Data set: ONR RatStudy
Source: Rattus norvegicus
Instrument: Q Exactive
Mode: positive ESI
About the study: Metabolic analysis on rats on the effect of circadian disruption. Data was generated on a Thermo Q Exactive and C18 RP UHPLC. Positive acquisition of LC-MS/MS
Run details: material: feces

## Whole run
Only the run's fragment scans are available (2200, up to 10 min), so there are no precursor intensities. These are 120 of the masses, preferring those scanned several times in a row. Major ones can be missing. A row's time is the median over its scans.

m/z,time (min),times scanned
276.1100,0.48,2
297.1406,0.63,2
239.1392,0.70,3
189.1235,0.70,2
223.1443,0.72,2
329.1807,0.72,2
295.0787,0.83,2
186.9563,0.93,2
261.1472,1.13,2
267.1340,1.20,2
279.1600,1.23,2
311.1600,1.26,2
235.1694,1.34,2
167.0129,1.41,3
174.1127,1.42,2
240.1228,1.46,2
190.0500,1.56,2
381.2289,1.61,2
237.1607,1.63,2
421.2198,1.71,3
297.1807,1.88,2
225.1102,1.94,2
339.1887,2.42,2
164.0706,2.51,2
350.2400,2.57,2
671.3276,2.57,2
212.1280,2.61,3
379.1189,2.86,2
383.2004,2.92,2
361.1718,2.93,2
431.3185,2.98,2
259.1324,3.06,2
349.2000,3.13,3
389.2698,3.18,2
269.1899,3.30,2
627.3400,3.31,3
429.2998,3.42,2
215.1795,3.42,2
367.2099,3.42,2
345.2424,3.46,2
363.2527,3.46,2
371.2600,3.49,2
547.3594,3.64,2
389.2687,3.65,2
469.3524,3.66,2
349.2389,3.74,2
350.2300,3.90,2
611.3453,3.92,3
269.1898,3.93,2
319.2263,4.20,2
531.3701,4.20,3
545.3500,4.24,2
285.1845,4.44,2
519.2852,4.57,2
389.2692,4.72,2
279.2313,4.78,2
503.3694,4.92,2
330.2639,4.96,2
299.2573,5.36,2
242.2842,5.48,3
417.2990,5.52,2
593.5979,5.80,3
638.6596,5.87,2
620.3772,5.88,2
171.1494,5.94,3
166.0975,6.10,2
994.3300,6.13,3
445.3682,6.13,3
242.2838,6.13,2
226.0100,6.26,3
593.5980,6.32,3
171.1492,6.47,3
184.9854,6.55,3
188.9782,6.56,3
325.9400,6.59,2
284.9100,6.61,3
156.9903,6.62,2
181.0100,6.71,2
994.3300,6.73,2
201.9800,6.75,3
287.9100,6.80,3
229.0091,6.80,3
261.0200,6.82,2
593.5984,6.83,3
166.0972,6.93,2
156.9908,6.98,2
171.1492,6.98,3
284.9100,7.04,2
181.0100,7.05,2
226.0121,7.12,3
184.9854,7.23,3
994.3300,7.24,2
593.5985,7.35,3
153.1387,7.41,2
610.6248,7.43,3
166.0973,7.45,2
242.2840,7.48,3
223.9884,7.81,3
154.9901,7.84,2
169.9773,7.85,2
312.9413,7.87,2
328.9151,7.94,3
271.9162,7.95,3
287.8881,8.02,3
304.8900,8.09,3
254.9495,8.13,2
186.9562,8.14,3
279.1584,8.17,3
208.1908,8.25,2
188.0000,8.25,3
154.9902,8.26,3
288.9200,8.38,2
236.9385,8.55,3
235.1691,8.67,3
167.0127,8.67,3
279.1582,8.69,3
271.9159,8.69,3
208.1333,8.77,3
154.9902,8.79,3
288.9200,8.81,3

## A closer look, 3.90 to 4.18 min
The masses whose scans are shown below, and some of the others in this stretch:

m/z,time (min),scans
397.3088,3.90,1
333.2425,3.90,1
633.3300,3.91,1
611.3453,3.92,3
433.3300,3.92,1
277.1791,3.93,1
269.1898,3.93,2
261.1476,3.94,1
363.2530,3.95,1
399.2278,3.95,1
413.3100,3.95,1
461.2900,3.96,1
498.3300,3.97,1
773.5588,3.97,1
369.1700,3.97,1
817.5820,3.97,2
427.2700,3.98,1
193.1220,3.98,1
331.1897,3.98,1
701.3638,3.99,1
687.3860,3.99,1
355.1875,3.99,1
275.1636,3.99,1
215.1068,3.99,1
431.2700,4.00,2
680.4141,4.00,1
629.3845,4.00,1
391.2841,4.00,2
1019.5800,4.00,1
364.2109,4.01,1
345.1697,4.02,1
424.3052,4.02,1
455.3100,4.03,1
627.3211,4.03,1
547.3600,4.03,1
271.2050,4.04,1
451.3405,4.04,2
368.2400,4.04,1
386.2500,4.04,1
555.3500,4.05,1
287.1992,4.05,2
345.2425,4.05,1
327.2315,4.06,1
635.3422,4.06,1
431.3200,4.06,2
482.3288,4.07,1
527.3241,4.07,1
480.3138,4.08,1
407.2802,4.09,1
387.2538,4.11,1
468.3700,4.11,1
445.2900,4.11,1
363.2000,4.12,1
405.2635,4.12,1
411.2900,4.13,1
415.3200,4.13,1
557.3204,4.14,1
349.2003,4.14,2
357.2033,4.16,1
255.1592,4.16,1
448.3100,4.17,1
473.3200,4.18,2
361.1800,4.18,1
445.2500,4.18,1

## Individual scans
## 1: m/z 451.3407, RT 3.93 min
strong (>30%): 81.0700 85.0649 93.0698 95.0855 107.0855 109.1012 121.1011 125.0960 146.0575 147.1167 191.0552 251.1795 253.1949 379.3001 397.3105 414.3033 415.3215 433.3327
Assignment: Ion formula C27H47O5+; adduct and structure open. A better scan would help confirm this. (p = 0.97).
Fragment ions:
81.0700 C6H9+
85.0649 C5H9O+
93.0698 C7H9+
95.0855 C7H11+
107.0855 C8H11+
109.1012 C8H13+
121.1011 C9H13+
125.0960 C8H13O+
147.1167 C11H15+
379.3001 C27H39O+
397.3105 C27H41O2+ (loss of 3 H2O)
415.3215 C27H43O3+ (loss of 2 H2O)
433.3327 C27H45O4+ (loss of H2O)

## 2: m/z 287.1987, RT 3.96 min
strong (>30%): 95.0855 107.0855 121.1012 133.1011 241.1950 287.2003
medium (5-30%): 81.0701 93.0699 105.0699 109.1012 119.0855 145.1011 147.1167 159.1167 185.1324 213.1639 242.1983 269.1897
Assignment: Ion formula C19H27O2+; adduct and structure open. (p = 0.99).
Fragment ions:
81.0701 C6H9+
93.0699 C7H9+
95.0855 C7H11+
105.0699 C8H9+
107.0855 C8H11+
109.1012 C8H13+
119.0855 C9H11+
121.1012 C9H13+
133.1011 C10H13+
145.1011 C11H13+
147.1167 C11H15+
159.1167 C12H15+
185.1324 C14H17+
213.1639 C16H21+ (loss of C3H6O2)
241.1950 C18H25+ (loss of CH2O2)
269.1897 C19H25O+ (loss of H2O)
287.2003 precursor

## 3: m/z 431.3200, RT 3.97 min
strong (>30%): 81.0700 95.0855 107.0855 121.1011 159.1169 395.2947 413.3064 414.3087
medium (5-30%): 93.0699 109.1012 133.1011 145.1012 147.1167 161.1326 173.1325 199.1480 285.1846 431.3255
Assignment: Ion formula C27H43O4+; adduct and structure open. (p = 1.00). Likely class: Steroids and steroid derivatives.
Fragment ions:
81.0700 C6H9+
93.0699 C7H9+
95.0855 C7H11+
107.0855 C8H11+
109.1012 C8H13+
121.1011 C9H13+
133.1011 C10H13+
145.1012 C11H13+
147.1167 C11H15+
159.1169 C12H15+
161.1326 C12H17+
173.1325 C13H17+
199.1480 C15H19+
285.1846 C19H25O2+
395.2947 C27H39O2+ (loss of 2 H2O)
413.3064 C27H41O3+ (loss of H2O)

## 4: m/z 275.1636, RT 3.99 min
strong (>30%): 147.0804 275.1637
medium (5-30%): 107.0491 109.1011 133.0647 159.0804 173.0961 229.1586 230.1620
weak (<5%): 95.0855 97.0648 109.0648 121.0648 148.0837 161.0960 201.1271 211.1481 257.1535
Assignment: Tentatively Podocarpic acid, CC1(C(=O)O)CCCC2(C)c3cc(O)ccc3CCC12 (C17H22O3, [M+H]+). (p = 0.62). Likely class: Prenol lipids.
Candidates for C17H22O3 [M+H]+, with the chance of each:
Podocarpic acid, CC1(C(=O)O)CCCC2(C)c3cc(O)ccc3CCC12 (62%)
13-Hydroxy-8,11,13-podocarpatrien-18-oic acid, CC1(C(=O)O)CCCC2(C)c3ccc(O)cc3CCC12 (9%)
CC12CCC(=O)C=C1CCC1C2=CCCC1(C)C(=O)O (7%)
other (22%)
Fragment ions:
95.0855 C7H11+
97.0648 C6H9O+
107.0491 C7H7O+
109.0648 C7H9O+
109.1011 C8H13+
121.0648 C8H9O+
133.0647 C9H9O+
147.0804 C10H11O+
159.0804 C11H11O+
161.0960 C11H13O+
173.0961 C12H13O+
201.1271 C14H17O+ (loss of C3H6O2)
211.1481 C16H19+ (loss of CH2O2 + H2O)
229.1586 C16H21O+ (loss of CH2O2)
257.1535 C17H21O2+ (loss of H2O)
275.1637 precursor

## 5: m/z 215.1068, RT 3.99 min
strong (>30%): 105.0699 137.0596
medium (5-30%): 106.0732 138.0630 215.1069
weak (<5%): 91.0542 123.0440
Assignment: Tentatively Dihydropinosylvin, Oc1cc(O)cc(CCc2ccccc2)c1 or a related isomer (C14H14O2, [M+H]+). (p = 0.51). Likely class: Stilbenes.
Fragment ions:
105.0699 C8H9+
123.0440 C7H7O2+ (loss of C7H8)
137.0596 C8H9O2+ (loss of C6H6)
215.1069 precursor

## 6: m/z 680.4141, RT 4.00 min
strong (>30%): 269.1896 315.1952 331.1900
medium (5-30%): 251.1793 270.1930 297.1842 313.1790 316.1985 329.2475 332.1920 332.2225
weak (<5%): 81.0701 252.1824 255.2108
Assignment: Ion formula probably C40H58NO8+. (p = 0.56).
Fragment ions:
251.1793 C19H23+
269.1896 C19H25O+
297.1842 C20H25O2+
313.1790 C20H25O3+
315.1952 C20H27O3+
329.2475 C22H33O2+
331.1900 C20H27O4+
332.2225 C20H30NO3+

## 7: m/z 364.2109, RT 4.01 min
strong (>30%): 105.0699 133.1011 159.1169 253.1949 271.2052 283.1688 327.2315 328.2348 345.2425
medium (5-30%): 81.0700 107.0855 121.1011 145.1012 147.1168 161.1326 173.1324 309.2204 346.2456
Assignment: Ion C20H30NO5+, likely [M+NH4]+ of C20H26O5; structure open. (p = 0.92).
Fragment ions:
81.0700 C6H9+
105.0699 C8H9+
107.0855 C8H11+
121.1011 C9H13+
133.1011 C10H13+
145.1012 C11H13+
147.1168 C11H15+
159.1169 C12H15+
161.1326 C12H17+
173.1324 C13H17+
253.1949 C19H25+
271.2052 C19H27O+ (loss of CH3NO4)
283.1688 C19H23O2+

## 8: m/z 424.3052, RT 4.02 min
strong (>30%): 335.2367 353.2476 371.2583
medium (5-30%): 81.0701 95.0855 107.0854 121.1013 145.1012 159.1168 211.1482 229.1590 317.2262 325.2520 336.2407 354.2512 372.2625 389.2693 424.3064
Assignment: Likely 3-Dehydrocholic acid, CC(CCC(=O)O)C1CCC2C3C(O)CC4CC(=O)CCC4(C)C3CC(O)C12C or a close isomer (C24H38O5, [M+NH4]+). (p = 0.85). Likely class: Steroids and steroid derivatives.
Candidates for C24H38O5 [M+NH4]+, with the chance of each:
3-Dehydrocholic acid, CC(CCC(=O)O)C1CCC2C3C(O)CC4CC(=O)CCC4(C)C3CC(O)C12C (38%)
other (62%)
Fragment ions:
81.0701 C6H9+
95.0855 C7H11+
107.0854 C8H11+
121.1013 C9H13+
145.1012 C11H13+
159.1168 C12H15+
211.1482 C16H19+
229.1590 C16H21O+
325.2520 C23H33O+
335.2367 C24H31O+
353.2476 C24H33O2+
371.2583 C24H35O3+ (loss of 2 H2O + NH3)
389.2693 C24H37O4+ (loss of H2O + NH3)
424.3064 precursor

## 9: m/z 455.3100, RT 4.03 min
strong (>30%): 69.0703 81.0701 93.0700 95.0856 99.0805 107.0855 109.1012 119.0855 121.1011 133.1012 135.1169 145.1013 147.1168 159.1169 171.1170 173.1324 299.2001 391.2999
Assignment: By mass alone: 173.1324 C13H17+, 171.1170 C13H15+, 159.1169 C12H15+, 147.1168 C11H15+, 145.1013 C11H13+, 135.1169 C10H15+, 133.1012 C10H13+, 121.1011 C9H13+, 119.0855 C9H11+, 109.1012 C8H13+, 107.0855 C8H11+, 95.0856 C7H11+, 93.0700 C7H9+, 81.0701 C6H9+, 69.0703 C5H9+.

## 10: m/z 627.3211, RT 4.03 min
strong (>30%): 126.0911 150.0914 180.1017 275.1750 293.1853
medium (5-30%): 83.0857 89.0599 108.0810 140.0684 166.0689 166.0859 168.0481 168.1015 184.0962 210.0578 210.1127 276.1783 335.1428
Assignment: Ion C33H47N4O6S+, likely [M+H]+ of C33H46N4O6S; structure open. (p = 0.77).
Fragment ions:
83.0857 C6H11+
108.0810 C7H10N+
126.0911 C7H12NO+
150.0914 C9H12NO+
166.0689 C9H12NS+
166.0859 C9H12NO2+
168.0481 C8H10NOS+
168.1015 C9H14NO2+
180.1017 C10H14NO2+
184.0962 C9H14NO3+
210.0578 C10H12NO2S+
210.1127 C11H16NO3+
275.1750 C16H23N2O2+
293.1853 C16H25N2O3+

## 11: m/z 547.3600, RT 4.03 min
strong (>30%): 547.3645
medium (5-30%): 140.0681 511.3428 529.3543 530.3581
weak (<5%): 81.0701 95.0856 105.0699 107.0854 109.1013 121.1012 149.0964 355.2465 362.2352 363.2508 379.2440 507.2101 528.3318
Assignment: Ion C30H52NaO7+, likely [M+Na]+ of C30H52O7; structure open. (p = 0.85).
Fragment ions:
81.0701 C6H9+
95.0856 C7H11+
105.0699 C8H9+
107.0854 C8H11+
109.1013 C8H13+
121.1012 C9H13+
149.0964 C10H13O+
379.2440 C20H36NaO5+
529.3543 C30H50NaO6+ (loss of H2O)
547.3645 precursor

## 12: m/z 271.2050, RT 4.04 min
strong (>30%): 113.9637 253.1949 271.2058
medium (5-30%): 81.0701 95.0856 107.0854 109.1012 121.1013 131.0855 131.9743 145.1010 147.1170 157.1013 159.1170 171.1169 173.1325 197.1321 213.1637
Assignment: Ion formula C19H27O+; adduct and structure open. (p = 1.00). Likely class: Steroids and steroid derivatives.
Fragment ions:
81.0701 C6H9+
95.0856 C7H11+
107.0854 C8H11+
109.1012 C8H13+
121.1013 C9H13+
131.0855 C10H11+
145.1010 C11H13+
147.1170 C11H15+
157.1013 C12H13+
159.1170 C12H15+
171.1169 C13H15+
173.1325 C13H17+ (loss of C6H10O)
197.1321 C15H17+ (loss of C4H10O)
213.1637 C16H21+ (loss of C3H6O)
253.1949 C19H25+ (loss of H2O)
271.2058 precursor

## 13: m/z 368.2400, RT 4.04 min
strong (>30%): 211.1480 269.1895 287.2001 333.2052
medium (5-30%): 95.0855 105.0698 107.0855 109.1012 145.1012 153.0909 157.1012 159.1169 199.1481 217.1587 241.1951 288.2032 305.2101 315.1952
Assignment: Ion C20H34NO5+, likely [M+NH4]+ of C20H30O5; structure open. (p = 0.76).
Fragment ions:
95.0855 C7H11+
105.0698 C8H9+
107.0855 C8H11+
109.1012 C8H13+
145.1012 C11H13+
153.0909 C9H13O2+
157.1012 C12H13+
159.1169 C12H15+
199.1481 C15H19+
217.1587 C15H21O+
241.1951 C18H25+
269.1895 C19H25O+
287.2001 C19H27O2+
305.2101 C19H29O3+ (loss of CH5NO2)
315.1952 C20H27O3+ (loss of 2 H2O + NH3)
333.2052 C20H29O4+ (loss of H2O + NH3)

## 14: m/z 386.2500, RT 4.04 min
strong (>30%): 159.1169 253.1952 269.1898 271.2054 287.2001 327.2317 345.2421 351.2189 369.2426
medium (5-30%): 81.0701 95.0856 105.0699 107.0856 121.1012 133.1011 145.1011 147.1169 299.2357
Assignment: Ion formula probably C20H36NO6+. This ion alone may not settle the call. (p = 0.64).
Fragment ions:
81.0701 C6H9+
95.0856 C7H11+
105.0699 C8H9+
107.0856 C8H11+
121.1012 C9H13+
133.1011 C10H13+
145.1011 C11H13+
147.1169 C11H15+
159.1169 C12H15+
253.1952 C19H25+
269.1898 C19H25O+
271.2054 C19H27O+
287.2001 C19H27O2+
351.2189 C20H31O5+ (loss of H2O + NH3)

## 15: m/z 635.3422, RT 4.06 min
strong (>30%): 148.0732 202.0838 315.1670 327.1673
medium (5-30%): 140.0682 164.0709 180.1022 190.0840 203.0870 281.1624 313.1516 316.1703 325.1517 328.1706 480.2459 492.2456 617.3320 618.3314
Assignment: Ion formula probably C33H48N4NaO7+. (p = 0.69).
Fragment ions:
140.0682 C5H11NNaO2+
148.0732 C7H11NNaO+
164.0709 C9H10NO2+
180.1022 C10H14NO2+
190.0840 C9H13NNaO2+
617.3320 C33H46N4NaO6+ (loss of H2O)

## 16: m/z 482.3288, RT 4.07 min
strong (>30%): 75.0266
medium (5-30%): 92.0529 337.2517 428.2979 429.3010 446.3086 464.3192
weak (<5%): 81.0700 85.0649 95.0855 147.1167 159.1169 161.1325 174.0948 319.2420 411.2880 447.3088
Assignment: Tentatively CSCCNC(=O)CCC(C)C1CCC2C3C(O)C(O)C4CC(O)CCC4(C)C3CCC12C (C27H47NO4S, [M+H]+). (p = 0.57).
Candidates for C27H47NO4S [M+H]+, with the chance of each:
CSCCNC(=O)CCC(C)C1CCC2C3C(O)C(O)C4CC(O)CCC4(C)C3CCC12C (57%)
CSCCNC(=O)CCC(C)C1CCC2C3C(O)CC4CC(O)CCC4(C)C3CC(O)C12C (17%)
other (26%)
Fragment ions:
75.0266 C3H7S+
92.0529 C3H10NS+
159.1169 C12H15+
337.2517 C24H33O+
428.2979 C27H42NOS+ (loss of 3 H2O)
429.3010 C24H45O4S+ (loss of C3H3N)
446.3086 C27H44NO2S+ (loss of 2 H2O)
464.3192 C27H46NO3S+ (loss of H2O)

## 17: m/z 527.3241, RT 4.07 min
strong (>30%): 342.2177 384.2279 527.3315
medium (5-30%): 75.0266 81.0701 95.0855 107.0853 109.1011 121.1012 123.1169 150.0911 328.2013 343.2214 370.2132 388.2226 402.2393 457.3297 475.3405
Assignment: By mass alone: 123.1169 C9H15+, 121.1012 C9H13+, 109.1011 C8H13+, 107.0853 C8H11+, 95.0855 C7H11+, 81.0701 C6H9+.

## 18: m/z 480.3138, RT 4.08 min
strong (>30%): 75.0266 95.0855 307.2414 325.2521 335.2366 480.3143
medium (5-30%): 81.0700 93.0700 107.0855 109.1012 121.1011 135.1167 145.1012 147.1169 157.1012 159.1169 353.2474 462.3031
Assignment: Ion C27H46NO4S+, likely [M+H]+ of C27H45NO4S; structure open. (p = 0.95). Likely class: Steroids and steroid derivatives.
Candidates for C27H45NO4S [M+H]+, with the chance of each:
CSCCNC(=O)C=CC(C)C1CCC2C3C(O)C(O)C4CC(O)CCC4(C)C3CCC12C (in silico) (11%)
CSCCNC(=O)CC=C(C)C1CCC2C3C(O)CC4CC(O)CCC4(C)C3CC(O)C12C (in silico) (4%)
other (85%)
Fragment ions:
75.0266 C3H7S+
81.0700 C6H9+
93.0700 C7H9+
95.0855 C7H11+
107.0855 C8H11+
109.1012 C8H13+
121.1011 C9H13+
135.1167 C10H15+
145.1012 C11H13+
147.1169 C11H15+
157.1012 C12H13+
159.1169 C12H15+
325.2521 C23H33O+
335.2366 C24H31O+
353.2474 C24H33O2+
462.3031 C27H44NO3S+ (loss of H2O)
480.3143 precursor

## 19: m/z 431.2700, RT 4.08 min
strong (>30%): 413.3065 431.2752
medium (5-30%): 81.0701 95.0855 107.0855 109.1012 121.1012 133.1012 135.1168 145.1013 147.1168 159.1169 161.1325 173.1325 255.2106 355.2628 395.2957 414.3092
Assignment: Losses from the precursor: HCl to 395.2957. By mass alone: 173.1325 C13H17+, 161.1325 C12H17+, 159.1169 C12H15+, 147.1168 C11H15+, 145.1013 C11H13+, 135.1168 C10H15+, 133.1012 C10H13+, 121.1012 C9H13+, 109.1012 C8H13+, 107.0855 C8H11+, 95.0855 C7H11+, 81.0701 C6H9+.

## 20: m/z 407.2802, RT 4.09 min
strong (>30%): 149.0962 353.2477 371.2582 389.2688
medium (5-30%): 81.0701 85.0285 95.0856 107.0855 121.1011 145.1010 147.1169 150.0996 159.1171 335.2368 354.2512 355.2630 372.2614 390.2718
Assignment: Elutes with scan 8, and the two masses fit one molecule, C24H38O5, as [M+NH4]+ there and [M+H]+ here. The ion is then C24H39O5+.
Fragment ions:
81.0701 C6H9+
85.0285 C4H5O2+
95.0856 C7H11+
107.0855 C8H11+
121.1011 C9H13+
145.1010 C11H13+
147.1169 C11H15+
149.0962 C10H13O+
159.1171 C12H15+
335.2368 C24H31O+
353.2477 C24H33O2+ (loss of 3 H2O)
371.2582 C24H35O3+ (loss of 2 H2O)
389.2688 C24H37O4+ (loss of H2O)

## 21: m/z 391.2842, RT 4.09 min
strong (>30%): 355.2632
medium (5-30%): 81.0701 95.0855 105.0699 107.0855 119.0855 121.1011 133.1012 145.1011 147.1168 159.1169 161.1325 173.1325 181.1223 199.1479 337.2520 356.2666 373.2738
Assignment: Likely cholic acid, CC(CCC(=O)O)C1CCC2C3C(O)CC4CC(O)CCC4(C)C3CC(O)C12C or a close isomer (C24H40O5, [M+H-H2O]+). (p = 0.74). Likely class: Steroids and steroid derivatives.
Candidates, with the chance of each:
cholic acid, CC(CCC(=O)O)C1CCC2C3C(O)CC4CC(O)CCC4(C)C3CC(O)C12C as [M+H-H2O]+ (35%)
CC(CCC(=O)O)C1CCC2C3CCC4CC(O)CCC4(C)C34OC4CC12C as [M+H]+ (4%)
3beta-Hydroxy-11-oxo-5beta-cholan-24-oic Acid, CC(CCC(=O)O)C1CCC2C3CCC4CC(O)CCC4(C)C3C(=O)CC12C as [M+H]+ (4%)
CC(CCC(=O)O)C1CCC2C3C(O)CC4CC(O)CCC4(C)C3C(O)CC12C as [M+H-H2O]+ (4%)
3alpha,12alpha,15alpha-Trihydroxy-5beta-cholan-24-oic Acid, CC(CCC(=O)O)C1CC(O)C2C3CCC4CC(O)CCC4(C)C3CC(O)C12C as [M+H-H2O]+ (4%)
other (49%)
Fragment ions:
81.0701 C6H9+
95.0855 C7H11+
105.0699 C8H9+
107.0855 C8H11+
119.0855 C9H11+
121.1011 C9H13+
133.1012 C10H13+
145.1011 C11H13+
147.1168 C11H15+
159.1169 C12H15+
161.1325 C12H17+
173.1325 C13H17+
181.1223 C11H17O2+
199.1479 C15H19+
337.2520 C24H33O+ (loss of 3 H2O)
355.2632 C24H35O2+ (loss of 2 H2O)
373.2738 C24H37O3+ (loss of H2O)

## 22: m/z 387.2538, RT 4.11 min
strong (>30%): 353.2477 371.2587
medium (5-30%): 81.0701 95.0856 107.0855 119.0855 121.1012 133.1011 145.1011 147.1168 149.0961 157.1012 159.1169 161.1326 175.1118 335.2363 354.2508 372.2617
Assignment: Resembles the [M+H]+ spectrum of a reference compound (CC(CCC(=O)O)C1CCC2C3CC(=O)C4CC(=O)CCC4(C)C3CCC12C, m/z 389.2686); the precursor differs by -H2. So [M+H]+ of C24H34O4. The link is tentative.
Fragment ions:
95.0856 C7H11+
107.0855 C8H11+
119.0855 C9H11+
121.1012 C9H13+
133.1011 C10H13+
145.1011 C11H13+
147.1168 C11H15+
149.0961 C10H13O+
157.1012 C12H13+
159.1169 C12H15+
161.1326 C12H17+
175.1118 C12H15O+

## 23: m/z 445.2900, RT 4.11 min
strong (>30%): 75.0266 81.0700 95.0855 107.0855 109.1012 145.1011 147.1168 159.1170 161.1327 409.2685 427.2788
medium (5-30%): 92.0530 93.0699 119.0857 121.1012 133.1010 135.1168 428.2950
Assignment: Ion formula probably C25H42NaO5+. May be an in-source fragment. (p = 0.74).
Fragment ions:
81.0700 C6H9+
93.0699 C7H9+
95.0855 C7H11+
107.0855 C8H11+
109.1012 C8H13+
119.0857 C9H11+
121.1012 C9H13+
133.1010 C10H13+
135.1168 C10H15+
145.1011 C11H13+
147.1168 C11H15+
159.1170 C12H15+
161.1327 C12H17+
427.2788 C25H40NaO4+ (loss of H2O)

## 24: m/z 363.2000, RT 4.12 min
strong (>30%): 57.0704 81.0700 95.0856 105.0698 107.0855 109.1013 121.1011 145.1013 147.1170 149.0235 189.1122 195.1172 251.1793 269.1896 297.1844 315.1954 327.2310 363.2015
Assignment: Losses from the precursor: CH4S to 315.1954. By mass alone: 147.1170 C11H15+, 145.1013 C11H13+, 121.1011 C9H13+, 109.1013 C8H13+, 107.0855 C8H11+, 105.0698 C8H9+, 95.0856 C7H11+, 81.0700 C6H9+, 57.0704 C4H9+.

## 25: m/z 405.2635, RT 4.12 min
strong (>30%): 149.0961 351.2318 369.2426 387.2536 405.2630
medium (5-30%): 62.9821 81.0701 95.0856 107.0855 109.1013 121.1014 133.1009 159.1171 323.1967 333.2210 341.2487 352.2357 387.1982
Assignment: Ion formula C24H37O5+; adduct and structure open. (p = 0.98). Likely class: Steroids and steroid derivatives.
Fragment ions:
81.0701 C6H9+
95.0856 C7H11+
107.0855 C8H11+
109.1013 C8H13+
121.1014 C9H13+
133.1009 C10H13+
149.0961 C10H13O+
159.1171 C12H15+
333.2210 C24H29O+
341.2487 C23H33O2+ (loss of CH2O2 + H2O)
351.2318 C24H31O2+ (loss of 3 H2O)
369.2426 C24H33O3+ (loss of 2 H2O)
387.2536 C24H35O4+ (loss of H2O)
405.2630 precursor

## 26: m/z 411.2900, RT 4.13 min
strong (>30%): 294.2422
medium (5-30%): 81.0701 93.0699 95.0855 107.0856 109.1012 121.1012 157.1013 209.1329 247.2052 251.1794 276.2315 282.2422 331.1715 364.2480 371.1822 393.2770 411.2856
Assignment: Ion formula C27H39O3+; adduct and structure open. Some main peaks are unassigned, so the spectrum may be mixed.

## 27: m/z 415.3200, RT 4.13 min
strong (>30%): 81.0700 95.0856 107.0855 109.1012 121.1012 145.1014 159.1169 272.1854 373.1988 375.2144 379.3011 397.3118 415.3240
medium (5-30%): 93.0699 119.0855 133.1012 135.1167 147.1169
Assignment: Ion formula C27H43O3+; adduct and structure open. (p = 1.00). Likely class: Steroids and steroid derivatives.
Fragment ions:
81.0700 C6H9+
93.0699 C7H9+
95.0856 C7H11+
107.0855 C8H11+
109.1012 C8H13+
119.0855 C9H11+
121.1012 C9H13+
133.1012 C10H13+
135.1167 C10H15+
145.1014 C11H13+
147.1169 C11H15+
159.1169 C12H15+
379.3011 C27H39O+ (loss of 2 H2O)
397.3118 C27H41O2+ (loss of H2O)
415.3240 precursor

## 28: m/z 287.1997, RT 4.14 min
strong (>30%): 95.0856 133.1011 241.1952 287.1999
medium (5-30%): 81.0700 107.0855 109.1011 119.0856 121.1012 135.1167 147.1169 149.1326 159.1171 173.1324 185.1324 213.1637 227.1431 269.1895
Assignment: Ion formula C19H27O2+; adduct and structure open. (p = 0.99).
Fragment ions:
81.0700 C6H9+
95.0856 C7H11+
107.0855 C8H11+
109.1011 C8H13+
119.0856 C9H11+
121.1012 C9H13+
133.1011 C10H13+
135.1167 C10H15+
147.1169 C11H15+
149.1326 C11H17+
159.1171 C12H15+
173.1324 C13H17+
185.1324 C14H17+
213.1637 C16H21+ (loss of C3H6O2)
227.1431 C16H19O+ (loss of C3H8O)
241.1952 C18H25+ (loss of CH2O2)
269.1895 C19H25O+ (loss of H2O)
287.1999 precursor

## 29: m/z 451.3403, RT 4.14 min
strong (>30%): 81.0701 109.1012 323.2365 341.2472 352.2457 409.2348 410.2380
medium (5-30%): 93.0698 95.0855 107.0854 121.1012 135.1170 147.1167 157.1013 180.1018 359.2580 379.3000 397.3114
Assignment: Ion C27H47O5+, likely [M+H]+ of C27H46O5; structure open. (p = 0.76).
Fragment ions:
81.0701 C6H9+
93.0698 C7H9+
95.0855 C7H11+
107.0854 C8H11+
109.1012 C8H13+
121.1012 C9H13+
135.1170 C10H15+
147.1167 C11H15+
157.1013 C12H13+
379.3000 C27H39O+
397.3114 C27H41O2+ (loss of 3 H2O)

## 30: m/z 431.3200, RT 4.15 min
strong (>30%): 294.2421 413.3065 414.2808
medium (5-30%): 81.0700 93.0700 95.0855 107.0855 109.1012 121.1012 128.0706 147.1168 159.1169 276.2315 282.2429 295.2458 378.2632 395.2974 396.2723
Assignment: Losses from the precursor: 2 H2O to 395.2974. By mass alone: 159.1169 C12H15+, 147.1168 C11H15+, 121.1012 C9H13+, 109.1012 C8H13+, 107.0855 C8H11+, 95.0855 C7H11+, 93.0700 C7H9+, 81.0700 C6H9+.

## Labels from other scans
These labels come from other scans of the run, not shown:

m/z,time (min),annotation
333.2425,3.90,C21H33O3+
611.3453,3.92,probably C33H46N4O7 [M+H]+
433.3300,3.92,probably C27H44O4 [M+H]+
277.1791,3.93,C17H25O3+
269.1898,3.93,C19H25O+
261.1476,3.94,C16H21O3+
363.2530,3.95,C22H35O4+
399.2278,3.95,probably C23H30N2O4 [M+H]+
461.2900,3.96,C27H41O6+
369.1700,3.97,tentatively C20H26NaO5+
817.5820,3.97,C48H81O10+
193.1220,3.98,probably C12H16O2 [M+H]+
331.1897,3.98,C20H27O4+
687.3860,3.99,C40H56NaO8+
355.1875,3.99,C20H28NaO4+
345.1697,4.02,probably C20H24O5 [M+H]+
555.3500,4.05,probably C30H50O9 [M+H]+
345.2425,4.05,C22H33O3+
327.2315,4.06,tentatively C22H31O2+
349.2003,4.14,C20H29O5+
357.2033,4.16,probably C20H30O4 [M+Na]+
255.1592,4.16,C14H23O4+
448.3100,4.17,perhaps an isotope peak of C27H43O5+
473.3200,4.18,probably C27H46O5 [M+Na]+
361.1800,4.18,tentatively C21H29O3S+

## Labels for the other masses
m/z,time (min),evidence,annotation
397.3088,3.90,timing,probably [M+H-2H2O]+ of the molecule that gives 433.3300 (C27H44O4)
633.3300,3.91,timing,probably [M+Na]+ of the molecule that gives 611.3453 (C33H46N4O7)
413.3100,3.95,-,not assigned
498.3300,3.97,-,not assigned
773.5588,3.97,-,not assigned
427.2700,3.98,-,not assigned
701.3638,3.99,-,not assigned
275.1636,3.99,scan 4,"tentatively Podocarpic acid, C17H22O3 [M+H]+"
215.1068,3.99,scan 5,"tentatively Dihydropinosylvin or an isomer, C14H14O2 [M+H]+"
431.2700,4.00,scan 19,not assigned
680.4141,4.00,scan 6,tentatively C40H58NO8+
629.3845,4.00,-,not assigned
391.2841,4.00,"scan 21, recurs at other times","likely cholic acid or an isomer, C24H40O5 [M+H-H2O]+ (perhaps background, or a peak's tail)"
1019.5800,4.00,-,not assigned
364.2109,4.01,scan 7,probably C20H26O5 [M+NH4]+
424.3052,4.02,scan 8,"likely 3-Dehydrocholic acid or an isomer, C24H38O5 [M+NH4]+"
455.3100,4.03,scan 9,not assigned
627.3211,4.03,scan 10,probably C33H46N4O6S [M+H]+
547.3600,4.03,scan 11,probably C30H52O7 [M+Na]+
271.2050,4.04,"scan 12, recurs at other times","C19H27O+ (perhaps background, or a peak's tail)"
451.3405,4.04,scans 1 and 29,probably C27H46O5 [M+H]+
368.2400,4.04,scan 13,probably C20H30O5 [M+NH4]+
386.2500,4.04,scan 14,tentatively C20H36NO6+
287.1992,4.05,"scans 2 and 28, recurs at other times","C19H27O2+ (perhaps background, or a peak's tail)"
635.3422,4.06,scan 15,tentatively C33H48N4NaO7+
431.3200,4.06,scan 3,C27H43O4+
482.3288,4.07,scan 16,"tentatively CSCCNC(=O)CCC(C)C1CCC2C3C(O)C(O)C4CC(O)CCC4(C)C3CCC12C, C27H47NO4S [M+H]+"
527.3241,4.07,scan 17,not assigned
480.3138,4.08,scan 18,probably C27H45NO4S [M+H]+
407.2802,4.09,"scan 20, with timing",probably [M+H]+ of the molecule that gives 424.3052 (likely 3-Dehydrocholic acid or an isomer)
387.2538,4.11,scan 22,probably C24H34O4 [M+H]+
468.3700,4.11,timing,probably [M+NH4]+ of the molecule that gives 451.3405 (C27H46O5)
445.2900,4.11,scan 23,tentatively C25H42NaO5+
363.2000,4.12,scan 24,not assigned
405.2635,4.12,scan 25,C24H37O5+
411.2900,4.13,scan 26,probably C27H39O3+ (the spectrum may be mixed)
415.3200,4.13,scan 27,C27H43O3+
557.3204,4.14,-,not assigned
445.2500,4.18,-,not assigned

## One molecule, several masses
- At 3.92 min, 2 masses probably come from one molecule, C33H46N4O7: 611.3453 [M+H]+ and 633.3300 [M+Na]+.
- At 3.92 min, 2 masses probably come from one molecule, C27H44O4: 433.3300 [M+H]+ and 397.3088 [M+H-2H2O]+.
- At 4.02 min, 2 masses probably come from one molecule, likely 3-Dehydrocholic acid or an isomer (C24H38O5): 424.3052 [M+NH4]+ and 407.2802 [M+H]+.
- At 4.04 min, 2 masses probably come from one molecule, C27H46O5: 451.3405 [M+H]+ and 468.3700 [M+NH4]+.